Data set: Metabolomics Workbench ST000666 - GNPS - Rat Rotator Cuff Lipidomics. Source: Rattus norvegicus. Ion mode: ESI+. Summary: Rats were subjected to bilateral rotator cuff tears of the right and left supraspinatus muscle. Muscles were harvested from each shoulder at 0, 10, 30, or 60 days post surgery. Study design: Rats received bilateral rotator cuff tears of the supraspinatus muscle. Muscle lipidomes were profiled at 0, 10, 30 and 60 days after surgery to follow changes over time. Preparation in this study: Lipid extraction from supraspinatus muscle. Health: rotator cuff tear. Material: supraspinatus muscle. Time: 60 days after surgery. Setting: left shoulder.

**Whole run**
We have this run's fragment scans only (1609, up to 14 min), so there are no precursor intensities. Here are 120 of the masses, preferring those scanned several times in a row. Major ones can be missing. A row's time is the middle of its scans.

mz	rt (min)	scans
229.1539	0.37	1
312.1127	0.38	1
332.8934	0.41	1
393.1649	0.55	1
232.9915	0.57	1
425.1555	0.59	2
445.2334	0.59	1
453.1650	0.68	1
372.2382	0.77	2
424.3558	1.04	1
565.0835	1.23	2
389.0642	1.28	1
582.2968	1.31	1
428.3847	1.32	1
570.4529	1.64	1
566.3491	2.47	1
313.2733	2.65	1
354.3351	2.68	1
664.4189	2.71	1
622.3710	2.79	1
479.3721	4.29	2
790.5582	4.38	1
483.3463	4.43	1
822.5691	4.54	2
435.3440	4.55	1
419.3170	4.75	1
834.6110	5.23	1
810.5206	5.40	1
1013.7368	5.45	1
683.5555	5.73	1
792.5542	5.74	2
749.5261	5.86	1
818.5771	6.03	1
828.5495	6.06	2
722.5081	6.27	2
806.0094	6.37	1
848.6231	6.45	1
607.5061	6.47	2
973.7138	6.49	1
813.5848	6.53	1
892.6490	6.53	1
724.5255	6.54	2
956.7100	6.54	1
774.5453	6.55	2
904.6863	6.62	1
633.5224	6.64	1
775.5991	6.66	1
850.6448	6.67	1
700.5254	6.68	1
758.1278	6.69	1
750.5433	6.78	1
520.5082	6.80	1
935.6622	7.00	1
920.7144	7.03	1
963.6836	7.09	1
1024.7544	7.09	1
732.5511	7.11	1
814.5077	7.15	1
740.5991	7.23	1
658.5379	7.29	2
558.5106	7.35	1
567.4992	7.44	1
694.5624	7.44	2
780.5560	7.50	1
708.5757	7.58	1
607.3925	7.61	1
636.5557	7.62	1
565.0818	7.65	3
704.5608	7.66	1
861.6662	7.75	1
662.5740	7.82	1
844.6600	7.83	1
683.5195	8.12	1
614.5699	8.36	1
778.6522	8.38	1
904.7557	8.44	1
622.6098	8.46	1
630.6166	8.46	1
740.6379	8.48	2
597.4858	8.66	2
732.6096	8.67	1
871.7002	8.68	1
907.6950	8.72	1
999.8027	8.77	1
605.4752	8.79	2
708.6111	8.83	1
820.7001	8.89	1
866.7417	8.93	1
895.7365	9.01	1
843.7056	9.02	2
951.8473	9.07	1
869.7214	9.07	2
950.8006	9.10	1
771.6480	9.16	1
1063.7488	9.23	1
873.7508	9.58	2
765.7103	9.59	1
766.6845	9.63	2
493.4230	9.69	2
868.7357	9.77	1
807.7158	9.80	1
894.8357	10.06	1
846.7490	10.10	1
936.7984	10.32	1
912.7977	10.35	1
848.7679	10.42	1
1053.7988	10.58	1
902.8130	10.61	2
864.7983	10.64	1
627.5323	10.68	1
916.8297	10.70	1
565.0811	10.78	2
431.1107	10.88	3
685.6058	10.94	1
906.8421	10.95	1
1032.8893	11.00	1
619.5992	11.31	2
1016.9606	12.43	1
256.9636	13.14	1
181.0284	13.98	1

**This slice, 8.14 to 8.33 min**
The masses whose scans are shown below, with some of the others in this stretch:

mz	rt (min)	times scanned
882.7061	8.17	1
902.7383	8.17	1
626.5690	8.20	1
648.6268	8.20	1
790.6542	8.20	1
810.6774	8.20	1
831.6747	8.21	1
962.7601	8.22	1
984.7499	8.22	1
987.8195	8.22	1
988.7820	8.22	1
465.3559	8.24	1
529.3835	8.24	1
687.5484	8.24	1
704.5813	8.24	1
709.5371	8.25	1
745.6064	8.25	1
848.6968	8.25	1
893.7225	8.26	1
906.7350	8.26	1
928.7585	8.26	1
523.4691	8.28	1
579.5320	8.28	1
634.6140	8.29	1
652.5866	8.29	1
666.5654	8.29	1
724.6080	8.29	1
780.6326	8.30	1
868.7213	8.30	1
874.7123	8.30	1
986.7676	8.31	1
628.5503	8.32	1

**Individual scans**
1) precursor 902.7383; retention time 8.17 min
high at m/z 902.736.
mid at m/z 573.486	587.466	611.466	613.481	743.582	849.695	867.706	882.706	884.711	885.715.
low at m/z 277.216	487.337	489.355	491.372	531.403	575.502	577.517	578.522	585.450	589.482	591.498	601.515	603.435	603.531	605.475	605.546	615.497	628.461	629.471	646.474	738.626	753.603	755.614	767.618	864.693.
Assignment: Mass differences fit NH3 to 885.715, H2O + NH3 to 867.706. Formula: undetermined. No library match.

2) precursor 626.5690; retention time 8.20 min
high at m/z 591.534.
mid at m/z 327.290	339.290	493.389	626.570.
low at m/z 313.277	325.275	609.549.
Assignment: C38H76NO5+; most likely C38H72O5 as [M+NH4]+. No structure assigned. Confidence 0.99. Likely class: Glycerolipids.
Peaks:
  327.290 C20H39O3+
  339.290 C21H39O3+
  591.534 C38H71O4+ (loss of H2O + NH3)
  626.570 precursor

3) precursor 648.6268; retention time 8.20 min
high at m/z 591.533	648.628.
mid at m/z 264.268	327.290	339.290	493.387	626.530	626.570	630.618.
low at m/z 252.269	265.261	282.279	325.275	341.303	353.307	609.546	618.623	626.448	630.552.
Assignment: Best ion formula, uncertain: C42H82NO3+.

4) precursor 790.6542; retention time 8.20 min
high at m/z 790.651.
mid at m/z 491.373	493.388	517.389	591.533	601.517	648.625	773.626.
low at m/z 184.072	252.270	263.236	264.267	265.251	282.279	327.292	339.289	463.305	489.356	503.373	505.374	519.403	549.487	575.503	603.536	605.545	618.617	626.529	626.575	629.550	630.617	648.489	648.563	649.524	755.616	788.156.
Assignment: Best ion formula, uncertain: C48H88NO7+. Confidence 0.89.
Peaks:
  264.267 C18H34N+
  327.292 C20H39O3+
  339.289 C21H39O3+
  491.373 C30H51O5+
  493.388 C30H53O5+
  503.373 C31H51O5+
  517.389 C32H53O5+
  575.503 C37H67O4+
  591.533 C38H71O4+ (loss of C10H17NO3)
  601.517 C39H69O4+ (loss of C9H19NO3)
  626.575 C38H76NO5+ (loss of C10H12O2)
  629.550 C41H73O4+ (loss of C7H15NO3)
  630.617 C42H80NO2+ (loss of C6H8O5)
  648.625 C42H82NO3+ (loss of C6H6O4)
  755.616 C48H83O6+ (loss of H2O + NH3)
  773.626 C48H85O7+ (loss of NH3)
  790.651 precursor

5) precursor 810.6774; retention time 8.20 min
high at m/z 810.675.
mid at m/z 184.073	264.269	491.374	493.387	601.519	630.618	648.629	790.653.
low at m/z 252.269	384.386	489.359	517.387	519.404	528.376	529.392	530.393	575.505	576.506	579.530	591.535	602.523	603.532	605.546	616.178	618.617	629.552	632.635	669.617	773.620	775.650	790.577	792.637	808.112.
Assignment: C48H92NO8+; most likely C48H91NO8 as [M+H]+. No structure assigned.

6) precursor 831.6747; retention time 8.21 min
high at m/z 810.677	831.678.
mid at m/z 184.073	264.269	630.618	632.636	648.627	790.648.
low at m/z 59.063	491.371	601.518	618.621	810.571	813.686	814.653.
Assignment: Best ion formula, uncertain: C50H91N2O7+. Another ion of the same compound would help confirm this.

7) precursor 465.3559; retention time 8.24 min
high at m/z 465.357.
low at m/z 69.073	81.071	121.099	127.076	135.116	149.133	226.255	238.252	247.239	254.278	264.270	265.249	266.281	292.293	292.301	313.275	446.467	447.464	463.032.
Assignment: Best ion formula, uncertain: C28H49O5+.

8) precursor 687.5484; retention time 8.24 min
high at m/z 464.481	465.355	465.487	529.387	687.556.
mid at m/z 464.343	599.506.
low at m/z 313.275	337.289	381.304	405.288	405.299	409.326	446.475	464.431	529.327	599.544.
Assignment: Best ion formula, uncertain: C43H75O6+. Another ion of the same compound would help confirm this. Confidence 0.74.
Peaks:
  465.355 C28H49O5+
  529.387 C33H53O5+ (loss of C10H22O)
  599.506 C39H67O4+ (loss of C4H8O2)
  687.556 precursor

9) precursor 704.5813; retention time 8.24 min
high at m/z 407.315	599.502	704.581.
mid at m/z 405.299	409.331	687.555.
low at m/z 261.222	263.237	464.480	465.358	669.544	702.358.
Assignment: Ion formula C43H78NO6+; adduct and structure open. Confidence 0.99.
Peaks:
  261.222 C18H29O+
  263.237 C18H31O+
  405.299 C25H41O4+
  407.315 C25H43O4+
  409.331 C25H45O4+
  599.502 C39H67O4+ (loss of C4H11NO2)
  687.555 C43H75O6+ (loss of NH3)
  704.581 precursor

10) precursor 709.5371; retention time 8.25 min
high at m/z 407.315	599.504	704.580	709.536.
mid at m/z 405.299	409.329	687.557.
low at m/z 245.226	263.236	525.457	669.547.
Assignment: Best ion formula, uncertain: C43H74NaO6+. Another ion of the same compound would help confirm this. Confidence 0.72.

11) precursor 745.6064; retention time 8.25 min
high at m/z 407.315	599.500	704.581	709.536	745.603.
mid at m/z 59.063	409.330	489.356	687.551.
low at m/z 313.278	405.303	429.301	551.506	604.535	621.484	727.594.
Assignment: Best ion formula, uncertain: C45H81N2O6+. Another ion of the same compound would help confirm this. Confidence 0.87.
Peaks:
  407.315 C25H43O4+
  489.356 C30H49O5+
  687.551 C43H75O6+ (loss of C2H6N2)
  704.581 C43H78NO6+ (loss of C2H3N)
  745.603 precursor

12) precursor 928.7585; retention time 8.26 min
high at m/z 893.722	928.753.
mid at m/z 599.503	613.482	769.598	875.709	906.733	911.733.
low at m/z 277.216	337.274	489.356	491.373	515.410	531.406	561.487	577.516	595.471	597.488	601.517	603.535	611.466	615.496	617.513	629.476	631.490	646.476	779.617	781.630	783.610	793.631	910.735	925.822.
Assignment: Best ion formula, uncertain: C57H102NO8+.
Peaks:
  277.216 C18H29O2+
  489.356 C30H49O5+
  491.373 C30H51O5+
  599.503 C39H67O4+
  611.466 C39H63O5+
  613.482 C39H65O5+
  615.496 C39H67O5+
  629.476 C39H65O6+
  769.598 C48H81O7+ (loss of C9H21NO)
  781.630 C50H85O6+ (loss of C7H17NO2)
  875.709 C57H95O6+ (loss of 2 H2O + NH3)
  893.722 C57H97O7+ (loss of H2O + NH3)
  911.733 C57H99O8+ (loss of NH3)
  928.753 precursor

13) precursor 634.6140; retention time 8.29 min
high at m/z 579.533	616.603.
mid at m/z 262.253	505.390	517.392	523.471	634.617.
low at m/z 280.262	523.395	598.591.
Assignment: Ion formula C41H80NO3+; adduct and structure open. Some main peaks are unassigned, so the spectrum may be mixed.

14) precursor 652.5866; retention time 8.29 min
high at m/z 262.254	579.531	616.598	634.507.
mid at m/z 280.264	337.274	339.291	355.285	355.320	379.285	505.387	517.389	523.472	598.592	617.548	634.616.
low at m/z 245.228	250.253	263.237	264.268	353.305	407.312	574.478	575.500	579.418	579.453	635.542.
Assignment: Ion formula C40H78NO5+; adduct and structure open. Confidence 0.94. Likely class: Glycerolipids. This scan alone may not settle the call.
Peaks:
  262.254 C18H32N+
  280.264 C18H34NO+
  337.274 C21H37O3+
  339.291 C21H39O3+
  353.305 C22H41O3+
  355.285 C21H39O4+
  355.320 C22H43O3+
  523.472 C33H63O4+ (loss of C7H15NO)
  575.500 C37H67O4+
  579.531 C37H71O4+ (loss of C3H7NO)
  617.548 C40H73O4+ (loss of H2O + NH3)

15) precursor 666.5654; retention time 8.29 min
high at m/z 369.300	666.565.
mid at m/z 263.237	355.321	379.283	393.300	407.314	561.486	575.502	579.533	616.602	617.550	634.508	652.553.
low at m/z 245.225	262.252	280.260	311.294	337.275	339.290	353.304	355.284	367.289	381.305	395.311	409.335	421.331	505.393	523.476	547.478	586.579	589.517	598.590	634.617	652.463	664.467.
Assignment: Best ion formula, uncertain: C40H76NO6+. Confidence 0.76.
Peaks:
  262.252 C18H32N+
  263.237 C18H31O+
  311.294 C20H39O2+
  337.275 C21H37O3+
  339.290 C21H39O3+
  353.304 C22H41O3+
  355.284 C21H39O4+
  355.321 C22H43O3+
  369.300 C22H41O4+
  379.283 C23H39O4+
  393.300 C24H41O4+
  407.314 C25H43O4+
  409.335 C25H45O4+
  523.476 C33H63O4+ (loss of C7H13NO2)
  561.486 C36H65O4+ (loss of C4H11NO2)
  575.502 C37H67O4+ (loss of C3H9NO2)
  579.533 C37H71O4+ (loss of C3H5NO2)
  589.517 C38H69O4+ (loss of C2H7NO2)
  652.553 C39H74NO6+ (loss of CH2)
  666.565 precursor

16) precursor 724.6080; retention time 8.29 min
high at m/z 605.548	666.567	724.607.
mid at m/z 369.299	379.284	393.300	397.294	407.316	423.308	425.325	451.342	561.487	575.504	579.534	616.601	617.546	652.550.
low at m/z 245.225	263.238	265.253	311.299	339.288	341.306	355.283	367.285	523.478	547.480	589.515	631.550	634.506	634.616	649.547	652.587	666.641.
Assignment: Best ion formula, uncertain: C43H82NO7+. Confidence 0.57.
Peaks:
  263.238 C18H31O+
  355.283 C21H39O4+
  369.299 C22H41O4+
  379.284 C23H39O4+
  393.300 C24H41O4+
  397.294 C23H41O5+
  407.316 C25H43O4+
  423.308 C25H43O5+
  425.325 C25H45O5+
  451.342 C27H47O5+
  561.487 C36H65O4+ (loss of C7H17NO3)
  575.504 C37H67O4+ (loss of C6H15NO3)
  579.534 C37H71O4+ (loss of C6H11NO3)
  605.548 C39H73O4+ (loss of C4H9NO3)
  616.601 C41H78NO2+ (loss of C2H4O5)
  617.546 C40H73O4+ (loss of C3H9NO3)
  652.550 C39H74NO6+ (loss of C4H8O)
  652.587 C40H78NO5+ (loss of C3H4O2)
  666.567 C40H76NO6+ (loss of C3H6O)
  724.607 precursor

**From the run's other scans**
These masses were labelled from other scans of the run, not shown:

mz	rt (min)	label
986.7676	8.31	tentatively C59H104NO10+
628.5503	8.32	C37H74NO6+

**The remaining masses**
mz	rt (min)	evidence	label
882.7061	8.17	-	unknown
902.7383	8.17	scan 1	unknown
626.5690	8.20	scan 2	probably C38H72O5 [M+NH4]+
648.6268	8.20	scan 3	tentatively C42H82NO3+
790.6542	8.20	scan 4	tentatively C48H88NO7+
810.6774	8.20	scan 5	probably C48H91NO8 [M+H]+
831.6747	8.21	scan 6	tentatively C50H91N2O7+
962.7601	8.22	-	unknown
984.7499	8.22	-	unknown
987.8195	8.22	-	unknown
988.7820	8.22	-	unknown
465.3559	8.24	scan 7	tentatively C28H49O5+
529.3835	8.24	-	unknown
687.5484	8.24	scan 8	tentatively C43H75O6+
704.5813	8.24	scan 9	C43H78NO6+
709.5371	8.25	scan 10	tentatively C43H74NaO6+
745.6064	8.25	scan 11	tentatively C45H81N2O6+
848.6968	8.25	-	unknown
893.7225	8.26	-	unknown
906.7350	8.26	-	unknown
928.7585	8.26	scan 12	tentatively C57H102NO8+
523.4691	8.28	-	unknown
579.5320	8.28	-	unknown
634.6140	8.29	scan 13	probably C41H80NO3+ (the spectrum may be mixed)
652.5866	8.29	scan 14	probably C40H78NO5+
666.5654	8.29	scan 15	tentatively C40H76NO6+
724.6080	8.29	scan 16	tentatively C43H82NO7+
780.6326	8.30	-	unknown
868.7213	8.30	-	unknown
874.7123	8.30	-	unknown